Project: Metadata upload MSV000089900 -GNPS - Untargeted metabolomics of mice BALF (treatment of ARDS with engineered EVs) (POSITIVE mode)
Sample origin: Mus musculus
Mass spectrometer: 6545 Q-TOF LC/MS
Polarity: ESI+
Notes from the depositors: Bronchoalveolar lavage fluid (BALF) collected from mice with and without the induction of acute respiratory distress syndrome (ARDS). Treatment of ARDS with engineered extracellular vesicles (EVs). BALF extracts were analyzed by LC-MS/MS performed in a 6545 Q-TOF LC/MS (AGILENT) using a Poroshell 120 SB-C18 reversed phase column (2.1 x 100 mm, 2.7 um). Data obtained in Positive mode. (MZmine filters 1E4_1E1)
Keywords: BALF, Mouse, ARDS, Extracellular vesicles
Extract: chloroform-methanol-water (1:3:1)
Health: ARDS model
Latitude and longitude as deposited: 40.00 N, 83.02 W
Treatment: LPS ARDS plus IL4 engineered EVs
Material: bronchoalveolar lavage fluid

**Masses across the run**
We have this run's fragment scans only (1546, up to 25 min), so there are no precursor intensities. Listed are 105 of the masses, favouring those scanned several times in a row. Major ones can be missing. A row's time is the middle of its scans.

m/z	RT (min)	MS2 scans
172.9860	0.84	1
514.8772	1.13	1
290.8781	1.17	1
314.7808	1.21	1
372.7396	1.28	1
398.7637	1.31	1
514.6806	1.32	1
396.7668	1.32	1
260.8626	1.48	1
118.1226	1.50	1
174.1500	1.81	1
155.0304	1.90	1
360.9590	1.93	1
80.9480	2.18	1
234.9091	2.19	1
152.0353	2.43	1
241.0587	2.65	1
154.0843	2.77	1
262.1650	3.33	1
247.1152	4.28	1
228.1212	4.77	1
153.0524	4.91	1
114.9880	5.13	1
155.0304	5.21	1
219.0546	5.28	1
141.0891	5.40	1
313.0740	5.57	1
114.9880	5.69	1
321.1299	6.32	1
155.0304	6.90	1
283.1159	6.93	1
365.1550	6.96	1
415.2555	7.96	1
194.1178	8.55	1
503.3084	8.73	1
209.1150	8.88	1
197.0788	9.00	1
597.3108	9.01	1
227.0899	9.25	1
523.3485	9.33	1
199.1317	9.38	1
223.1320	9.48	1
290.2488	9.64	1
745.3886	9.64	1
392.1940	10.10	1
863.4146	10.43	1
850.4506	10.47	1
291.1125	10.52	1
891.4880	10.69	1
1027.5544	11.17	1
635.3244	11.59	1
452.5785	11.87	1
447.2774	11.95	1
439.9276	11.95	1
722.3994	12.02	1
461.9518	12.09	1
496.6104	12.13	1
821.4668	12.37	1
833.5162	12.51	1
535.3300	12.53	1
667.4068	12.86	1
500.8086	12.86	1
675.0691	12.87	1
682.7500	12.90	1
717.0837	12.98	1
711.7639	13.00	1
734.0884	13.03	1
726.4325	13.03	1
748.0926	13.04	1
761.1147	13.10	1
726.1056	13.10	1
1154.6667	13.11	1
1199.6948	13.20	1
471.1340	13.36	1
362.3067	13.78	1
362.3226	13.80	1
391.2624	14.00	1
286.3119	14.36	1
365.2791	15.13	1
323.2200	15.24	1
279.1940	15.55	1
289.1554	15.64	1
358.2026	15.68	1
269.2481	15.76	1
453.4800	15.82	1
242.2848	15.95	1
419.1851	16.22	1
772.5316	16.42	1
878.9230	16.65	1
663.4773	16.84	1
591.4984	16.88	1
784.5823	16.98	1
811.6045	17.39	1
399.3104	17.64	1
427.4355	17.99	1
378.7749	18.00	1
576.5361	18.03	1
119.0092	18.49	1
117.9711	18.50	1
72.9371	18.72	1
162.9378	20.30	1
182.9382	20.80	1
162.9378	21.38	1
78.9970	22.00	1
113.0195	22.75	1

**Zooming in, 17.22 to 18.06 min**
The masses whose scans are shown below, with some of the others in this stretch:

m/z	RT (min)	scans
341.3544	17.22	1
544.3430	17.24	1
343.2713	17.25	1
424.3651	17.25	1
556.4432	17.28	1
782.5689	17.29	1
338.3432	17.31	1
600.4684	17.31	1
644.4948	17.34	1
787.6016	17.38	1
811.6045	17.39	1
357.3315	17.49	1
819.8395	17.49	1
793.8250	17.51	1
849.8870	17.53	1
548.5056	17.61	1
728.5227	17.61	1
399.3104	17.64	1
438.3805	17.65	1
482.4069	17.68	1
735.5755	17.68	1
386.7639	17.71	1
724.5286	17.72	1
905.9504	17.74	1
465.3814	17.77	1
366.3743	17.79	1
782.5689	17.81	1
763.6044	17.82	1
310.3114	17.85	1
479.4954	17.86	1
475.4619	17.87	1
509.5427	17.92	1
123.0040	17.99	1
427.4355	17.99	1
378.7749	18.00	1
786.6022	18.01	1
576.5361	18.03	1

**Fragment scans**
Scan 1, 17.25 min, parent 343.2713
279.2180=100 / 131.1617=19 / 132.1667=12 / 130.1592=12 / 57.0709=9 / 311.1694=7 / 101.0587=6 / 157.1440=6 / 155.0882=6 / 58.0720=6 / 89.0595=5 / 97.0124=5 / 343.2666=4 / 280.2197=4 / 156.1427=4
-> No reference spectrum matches. Candidate ion formulas, none certain: C17H35N4O3+ 0.08.

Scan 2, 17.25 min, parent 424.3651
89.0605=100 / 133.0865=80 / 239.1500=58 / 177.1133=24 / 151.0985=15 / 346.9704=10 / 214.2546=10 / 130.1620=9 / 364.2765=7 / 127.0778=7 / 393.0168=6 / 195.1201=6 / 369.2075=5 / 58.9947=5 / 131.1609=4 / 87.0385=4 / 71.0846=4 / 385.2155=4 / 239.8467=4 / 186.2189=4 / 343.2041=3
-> [M+NH4]+ of C22H46O6; probably Laureth-5, CCCCCCCCCCCCOCCOCCOCCOCCOCCO or a near isomer. This scan alone may not settle the call.
Peak formulas, by exact mass:
m/z 214.2546 C14H32N+
m/z 239.1500 C10H23O6+

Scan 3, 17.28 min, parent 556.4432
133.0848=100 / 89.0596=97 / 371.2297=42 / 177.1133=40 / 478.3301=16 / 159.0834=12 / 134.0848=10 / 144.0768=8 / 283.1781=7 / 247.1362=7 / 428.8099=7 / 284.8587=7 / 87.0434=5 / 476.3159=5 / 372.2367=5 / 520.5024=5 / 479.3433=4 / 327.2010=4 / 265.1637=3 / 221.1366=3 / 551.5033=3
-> Ion formula probably C28H62NO9+. The call may need more than this one scan.
Structure candidates for C28H58O9 [M+NH4]+, most likely first:
Octaethylene glycol monododecyl ether, CCCCCCCCCCCCOCCOCCOCCOCCOCCOCCOCCOCCO (0.39)
something else (0.61)
Peak formulas, by exact mass:
m/z 87.0434 C4H7O2+
m/z 89.0596 C4H9O2+
m/z 177.1133 C8H17O4+
m/z 371.2297 C16H35O9+

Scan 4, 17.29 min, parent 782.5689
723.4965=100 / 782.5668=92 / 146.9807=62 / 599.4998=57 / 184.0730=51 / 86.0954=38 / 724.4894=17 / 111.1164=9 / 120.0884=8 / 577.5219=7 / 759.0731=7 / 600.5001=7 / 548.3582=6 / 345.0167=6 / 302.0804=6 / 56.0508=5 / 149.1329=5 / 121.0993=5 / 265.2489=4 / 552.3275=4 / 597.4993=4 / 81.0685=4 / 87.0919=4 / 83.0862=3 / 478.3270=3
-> Likely the lipid PC 34:1 (C42H82NO8P, [M+Na]+).
Peak formulas, by exact mass:
m/z 111.1164 C8H15+
m/z 149.1329 C11H17+
m/z 600.5001 C36H67NNaO4+
m/z 723.4965 C39H73NaO8P+
m/z 724.4894 C38H72NNaO8P+
m/z 782.5668 C42H82NNaO8P+ precursor

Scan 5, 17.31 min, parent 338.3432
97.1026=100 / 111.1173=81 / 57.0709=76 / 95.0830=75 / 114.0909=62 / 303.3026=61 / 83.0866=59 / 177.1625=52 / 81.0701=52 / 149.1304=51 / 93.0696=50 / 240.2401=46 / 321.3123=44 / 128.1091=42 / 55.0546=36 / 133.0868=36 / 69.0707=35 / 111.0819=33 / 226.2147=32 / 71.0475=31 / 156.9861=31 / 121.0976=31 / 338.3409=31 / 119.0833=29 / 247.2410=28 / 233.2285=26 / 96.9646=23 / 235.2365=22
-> The ion is C22H44NO+. This scan alone may not settle the call.

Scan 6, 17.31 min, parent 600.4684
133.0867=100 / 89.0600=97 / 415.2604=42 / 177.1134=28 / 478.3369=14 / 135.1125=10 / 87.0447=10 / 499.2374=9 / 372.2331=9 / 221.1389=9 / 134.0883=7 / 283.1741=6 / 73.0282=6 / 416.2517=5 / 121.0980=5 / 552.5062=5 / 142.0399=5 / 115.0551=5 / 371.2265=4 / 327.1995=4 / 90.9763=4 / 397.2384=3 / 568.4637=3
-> [M+NH4]+ of C30H62O10; probably Polidocanol, CCCCCCCCCCCCOCCOCCOCCOCCOCCOCCOCCOCCOCCO or a near isomer.
Peak formulas, by exact mass:
m/z 73.0282 C3H5O2+
m/z 87.0447 C4H7O2+
m/z 89.0600 C4H9O2+
m/z 115.0551 C9H7+
m/z 133.0867 C6H13O3+
m/z 177.1134 C8H17O4+
m/z 221.1389 C10H21O5+
m/z 416.2517 C17H38NO10+

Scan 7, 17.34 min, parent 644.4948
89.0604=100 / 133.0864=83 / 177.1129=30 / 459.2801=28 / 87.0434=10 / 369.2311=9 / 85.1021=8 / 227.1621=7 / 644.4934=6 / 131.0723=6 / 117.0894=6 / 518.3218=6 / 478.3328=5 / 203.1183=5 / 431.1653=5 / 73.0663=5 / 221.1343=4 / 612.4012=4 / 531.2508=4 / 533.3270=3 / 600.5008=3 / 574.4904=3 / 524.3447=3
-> Likely formula C32H66O11 ([M+NH4]+, ion C32H70NO11+). Class: Organooxygen compounds.
Structure candidates for C32H66O11 [M+NH4]+, most likely first:
CCCCCCCCCCCCOCCOCCOCCOCCOCCOCCOCCOCCOCCOCCO (0.37)
CC(C)CC(C)CC(CC(C)C)OCCOCCOCCOCCOCCOCCOCCOCCOCCOCCO (0.06)
CCCCCCCCCCC(C)OCCOCCOCCOCCOCCOCCOCCOCCOCCOCCO (in silico) (0.04)
something else (0.53)
Peak formulas, by exact mass:
m/z 85.1021 C6H13+
m/z 87.0434 C4H7O2+
m/z 89.0604 C4H9O2+
m/z 133.0864 C6H13O3+
m/z 177.1129 C8H17O4+
m/z 221.1343 C17H17+
m/z 459.2801 C20H43O11+
m/z 644.4934 C32H70NO11+ precursor

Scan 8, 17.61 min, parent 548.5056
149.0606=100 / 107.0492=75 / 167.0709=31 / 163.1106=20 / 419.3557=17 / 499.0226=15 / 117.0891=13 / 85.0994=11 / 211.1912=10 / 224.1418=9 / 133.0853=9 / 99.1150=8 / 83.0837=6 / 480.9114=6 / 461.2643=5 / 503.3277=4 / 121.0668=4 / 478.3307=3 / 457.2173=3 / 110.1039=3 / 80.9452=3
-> [M+NH4]+ of C35H62O3; probably Irganox 1076, CCCCCCCCCCCCCCCCCCOC(=O)CCc1cc(C(C)(C)C)c(O)c(C(C)(C)C)c1 or a near isomer. Class: Fatty Acyls. This scan alone may not settle the call.
Peak formulas, by exact mass:
m/z 107.0492 C7H7O+
m/z 149.0606 C9H9O2+
m/z 167.0709 C9H11O3+
m/z 419.3557 C27H47O3+

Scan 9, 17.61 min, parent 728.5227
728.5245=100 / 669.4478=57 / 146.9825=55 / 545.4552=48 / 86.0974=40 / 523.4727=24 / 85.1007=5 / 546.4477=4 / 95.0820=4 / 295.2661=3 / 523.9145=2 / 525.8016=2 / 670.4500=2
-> Likely formula C38H76NO8P ([M+Na]+, ion C38H76NNaO8P+). Class: Glycerophospholipids.
Peak formulas, by exact mass:
m/z 85.1007 C6H13+
m/z 86.0974 C5H12N+
m/z 146.9825 C2H5NaO4P+
m/z 546.4477 C32H61NNaO4+
m/z 669.4478 C35H67NaO8P+
m/z 728.5245 C38H76NNaO8P+ precursor

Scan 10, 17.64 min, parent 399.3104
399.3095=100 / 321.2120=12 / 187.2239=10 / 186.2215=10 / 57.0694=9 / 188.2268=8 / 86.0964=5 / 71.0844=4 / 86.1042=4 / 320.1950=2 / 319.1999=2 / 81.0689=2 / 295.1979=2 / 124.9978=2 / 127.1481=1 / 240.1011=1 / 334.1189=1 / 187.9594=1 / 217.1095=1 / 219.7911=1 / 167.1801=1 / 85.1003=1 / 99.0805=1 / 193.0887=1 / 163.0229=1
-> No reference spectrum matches. No confident formula.

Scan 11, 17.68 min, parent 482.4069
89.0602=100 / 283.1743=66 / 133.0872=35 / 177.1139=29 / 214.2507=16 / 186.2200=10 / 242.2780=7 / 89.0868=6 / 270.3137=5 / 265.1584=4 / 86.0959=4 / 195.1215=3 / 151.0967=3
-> Likely formula C25H52O7 ([M+NH4]+, ion C25H56NO7+). Class: Organooxygen compounds. This scan alone may not settle the call.
Structure candidates for C25H52O7 [M+NH4]+, most likely first:
CCCCCCCCCCCCCOCCOCCOCCOCCOCCOCCO (0.22)
CCCCCCCCCCCC(C)OCCOCCOCCOCCOCCOCCO (in silico) (0.06)
something else (0.72)
Peak formulas, by exact mass:
m/z 283.1743 C12H27O7+

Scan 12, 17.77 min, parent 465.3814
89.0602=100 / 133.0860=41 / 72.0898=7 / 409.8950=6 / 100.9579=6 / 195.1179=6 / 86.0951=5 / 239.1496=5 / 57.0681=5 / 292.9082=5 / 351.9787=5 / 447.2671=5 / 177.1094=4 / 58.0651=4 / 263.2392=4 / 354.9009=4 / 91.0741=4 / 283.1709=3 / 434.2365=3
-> Ion formula probably C25H53O7+. Another ion of the same compound would help confirm this.
Peak formulas, by exact mass:
m/z 239.1496 C10H23O6+

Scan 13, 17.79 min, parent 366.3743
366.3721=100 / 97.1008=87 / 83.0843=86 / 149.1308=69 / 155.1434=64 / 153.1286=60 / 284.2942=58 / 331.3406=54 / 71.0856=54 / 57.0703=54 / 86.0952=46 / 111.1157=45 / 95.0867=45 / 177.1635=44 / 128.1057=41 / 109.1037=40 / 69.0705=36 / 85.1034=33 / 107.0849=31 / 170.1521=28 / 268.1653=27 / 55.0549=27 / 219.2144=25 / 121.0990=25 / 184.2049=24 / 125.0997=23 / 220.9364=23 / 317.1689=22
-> Tentatively the lipid FA 24:1 amide (C24H47NO, [M+H]+).

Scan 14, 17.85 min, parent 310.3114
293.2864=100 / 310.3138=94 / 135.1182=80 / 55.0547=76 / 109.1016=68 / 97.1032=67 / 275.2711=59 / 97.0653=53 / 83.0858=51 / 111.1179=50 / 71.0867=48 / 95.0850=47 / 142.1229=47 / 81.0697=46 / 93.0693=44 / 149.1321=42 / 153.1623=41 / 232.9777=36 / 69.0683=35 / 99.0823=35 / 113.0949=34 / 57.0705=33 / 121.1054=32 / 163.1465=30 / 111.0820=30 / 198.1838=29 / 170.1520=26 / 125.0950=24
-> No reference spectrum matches. Candidate ion formulas, none certain: C20H40NO+ 0.85. The first would be C20H39NO as [M+H]+. If C20H40NO+: fragments: 293.2864 C20H37O+, 149.1321 C11H17+, 142.1229 C8H16NO+, 135.1182 C10H15+, 111.1179 C8H15+, 109.1016 C8H13+, 97.0653 C6H9O+, 95.0850 C7H11+, 93.0693 C7H9+, 83.0858 C6H11+, 81.0697 C6H9+, 71.0867 C5H11+, 57.0705 C4H9+, 55.0547 C4H7+.

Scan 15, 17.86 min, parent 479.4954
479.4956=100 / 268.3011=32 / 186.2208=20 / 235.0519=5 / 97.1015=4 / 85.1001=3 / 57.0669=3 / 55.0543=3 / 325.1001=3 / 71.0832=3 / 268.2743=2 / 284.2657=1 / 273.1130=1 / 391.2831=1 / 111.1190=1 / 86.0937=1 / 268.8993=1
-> Likely formula C31H62N2O ([M+H]+, ion C31H63N2O+). This scan alone may not settle the call.
Structure candidates for C31H62N2O [M+H]+, most likely first:
CCCCCCCCC=CCCCCCCCCNC(=O)NCCCCCCCCCCCC (in silico) (0.15)
something else (0.85)
Peak formulas, by exact mass:
m/z 55.0543 C4H7+
m/z 97.1015 C7H13+
m/z 268.3011 C18H38N+
m/z 479.4956 C31H63N2O+ precursor

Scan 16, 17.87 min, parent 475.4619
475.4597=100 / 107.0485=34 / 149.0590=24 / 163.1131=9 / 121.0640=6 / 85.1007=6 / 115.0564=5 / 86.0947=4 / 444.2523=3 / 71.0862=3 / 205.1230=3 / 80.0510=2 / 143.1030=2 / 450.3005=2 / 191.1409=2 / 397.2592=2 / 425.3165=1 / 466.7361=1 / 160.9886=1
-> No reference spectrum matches. No confident formula.

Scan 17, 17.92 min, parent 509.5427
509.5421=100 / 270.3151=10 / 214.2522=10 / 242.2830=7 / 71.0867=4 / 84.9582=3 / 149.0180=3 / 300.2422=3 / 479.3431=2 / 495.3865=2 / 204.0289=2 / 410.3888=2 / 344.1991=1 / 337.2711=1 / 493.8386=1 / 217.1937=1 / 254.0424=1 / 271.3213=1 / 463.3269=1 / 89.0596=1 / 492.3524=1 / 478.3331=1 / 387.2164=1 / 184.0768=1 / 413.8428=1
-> Ion formula probably C33H69N2O+.

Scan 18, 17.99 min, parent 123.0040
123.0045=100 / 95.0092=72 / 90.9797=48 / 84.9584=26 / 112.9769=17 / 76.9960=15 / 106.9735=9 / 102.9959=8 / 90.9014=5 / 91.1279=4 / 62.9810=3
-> Likely inorganic or metal-containing ion.

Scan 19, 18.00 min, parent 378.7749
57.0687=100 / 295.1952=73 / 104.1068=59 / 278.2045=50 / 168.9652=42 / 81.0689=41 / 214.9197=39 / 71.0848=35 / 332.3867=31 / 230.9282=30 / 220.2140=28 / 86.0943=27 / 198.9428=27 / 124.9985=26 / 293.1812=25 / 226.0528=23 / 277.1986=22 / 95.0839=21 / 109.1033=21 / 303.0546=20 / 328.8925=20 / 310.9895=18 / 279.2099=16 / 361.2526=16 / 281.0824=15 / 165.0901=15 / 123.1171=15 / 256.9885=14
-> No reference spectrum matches. No confident formula.

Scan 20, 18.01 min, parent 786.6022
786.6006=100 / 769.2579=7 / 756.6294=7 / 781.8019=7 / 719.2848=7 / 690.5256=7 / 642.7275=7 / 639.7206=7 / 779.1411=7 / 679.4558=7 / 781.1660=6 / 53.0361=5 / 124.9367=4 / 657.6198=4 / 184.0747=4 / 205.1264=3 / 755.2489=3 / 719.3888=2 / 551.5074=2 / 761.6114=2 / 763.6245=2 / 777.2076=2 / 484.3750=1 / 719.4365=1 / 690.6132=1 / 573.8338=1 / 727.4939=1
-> Ion formula probably C44H85NO8P+.

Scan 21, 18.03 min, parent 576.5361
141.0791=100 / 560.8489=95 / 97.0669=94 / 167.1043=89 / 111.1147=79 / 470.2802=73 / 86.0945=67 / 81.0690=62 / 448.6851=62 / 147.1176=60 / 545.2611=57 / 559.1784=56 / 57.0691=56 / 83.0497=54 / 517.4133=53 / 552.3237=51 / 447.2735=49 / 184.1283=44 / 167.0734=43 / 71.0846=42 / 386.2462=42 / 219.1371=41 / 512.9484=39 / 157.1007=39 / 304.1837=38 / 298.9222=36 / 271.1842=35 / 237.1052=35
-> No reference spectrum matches. No confident formula.

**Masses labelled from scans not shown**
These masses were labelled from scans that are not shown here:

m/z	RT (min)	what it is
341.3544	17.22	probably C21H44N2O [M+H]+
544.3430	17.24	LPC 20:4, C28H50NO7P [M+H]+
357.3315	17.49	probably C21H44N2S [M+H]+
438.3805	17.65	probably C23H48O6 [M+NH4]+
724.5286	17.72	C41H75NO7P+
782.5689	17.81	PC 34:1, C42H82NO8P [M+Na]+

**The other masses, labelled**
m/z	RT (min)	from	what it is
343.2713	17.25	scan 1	unknown
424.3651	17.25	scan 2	likely Laureth-5 or an isomer, C22H46O6 [M+NH4]+, usually a lab contaminant
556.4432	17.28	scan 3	tentatively C28H62NO9+
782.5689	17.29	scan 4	likely PC 34:1, C42H82NO8P [M+Na]+
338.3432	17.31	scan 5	probably C22H44NO+
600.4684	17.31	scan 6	likely Polidocanol or an isomer, C30H62O10 [M+NH4]+, usually a lab contaminant
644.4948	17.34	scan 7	probably C32H66O11 [M+NH4]+
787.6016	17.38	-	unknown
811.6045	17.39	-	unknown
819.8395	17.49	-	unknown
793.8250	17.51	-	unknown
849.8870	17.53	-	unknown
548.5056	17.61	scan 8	likely Irganox 1076 or an isomer, C35H62O3 [M+NH4]+, usually a lab contaminant
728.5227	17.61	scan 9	probably C38H76NO8P [M+Na]+
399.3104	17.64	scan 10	unknown
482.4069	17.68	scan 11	probably C25H52O7 [M+NH4]+
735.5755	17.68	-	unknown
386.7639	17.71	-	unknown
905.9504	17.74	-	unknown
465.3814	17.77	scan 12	tentatively C25H53O7+
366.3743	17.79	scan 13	tentatively FA 24:1 amide, C24H47NO [M+H]+, usually a lab contaminant
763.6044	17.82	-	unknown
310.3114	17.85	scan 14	unknown
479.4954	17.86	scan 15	probably C31H62N2O [M+H]+
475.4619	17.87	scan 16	unknown
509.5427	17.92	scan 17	tentatively C33H69N2O+
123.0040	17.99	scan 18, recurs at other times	probably an inorganic or metal-containing ion (perhaps background, or a peak's tail)
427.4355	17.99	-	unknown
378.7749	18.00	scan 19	unknown
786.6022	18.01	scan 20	tentatively C44H85NO8P+
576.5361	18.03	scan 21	unknown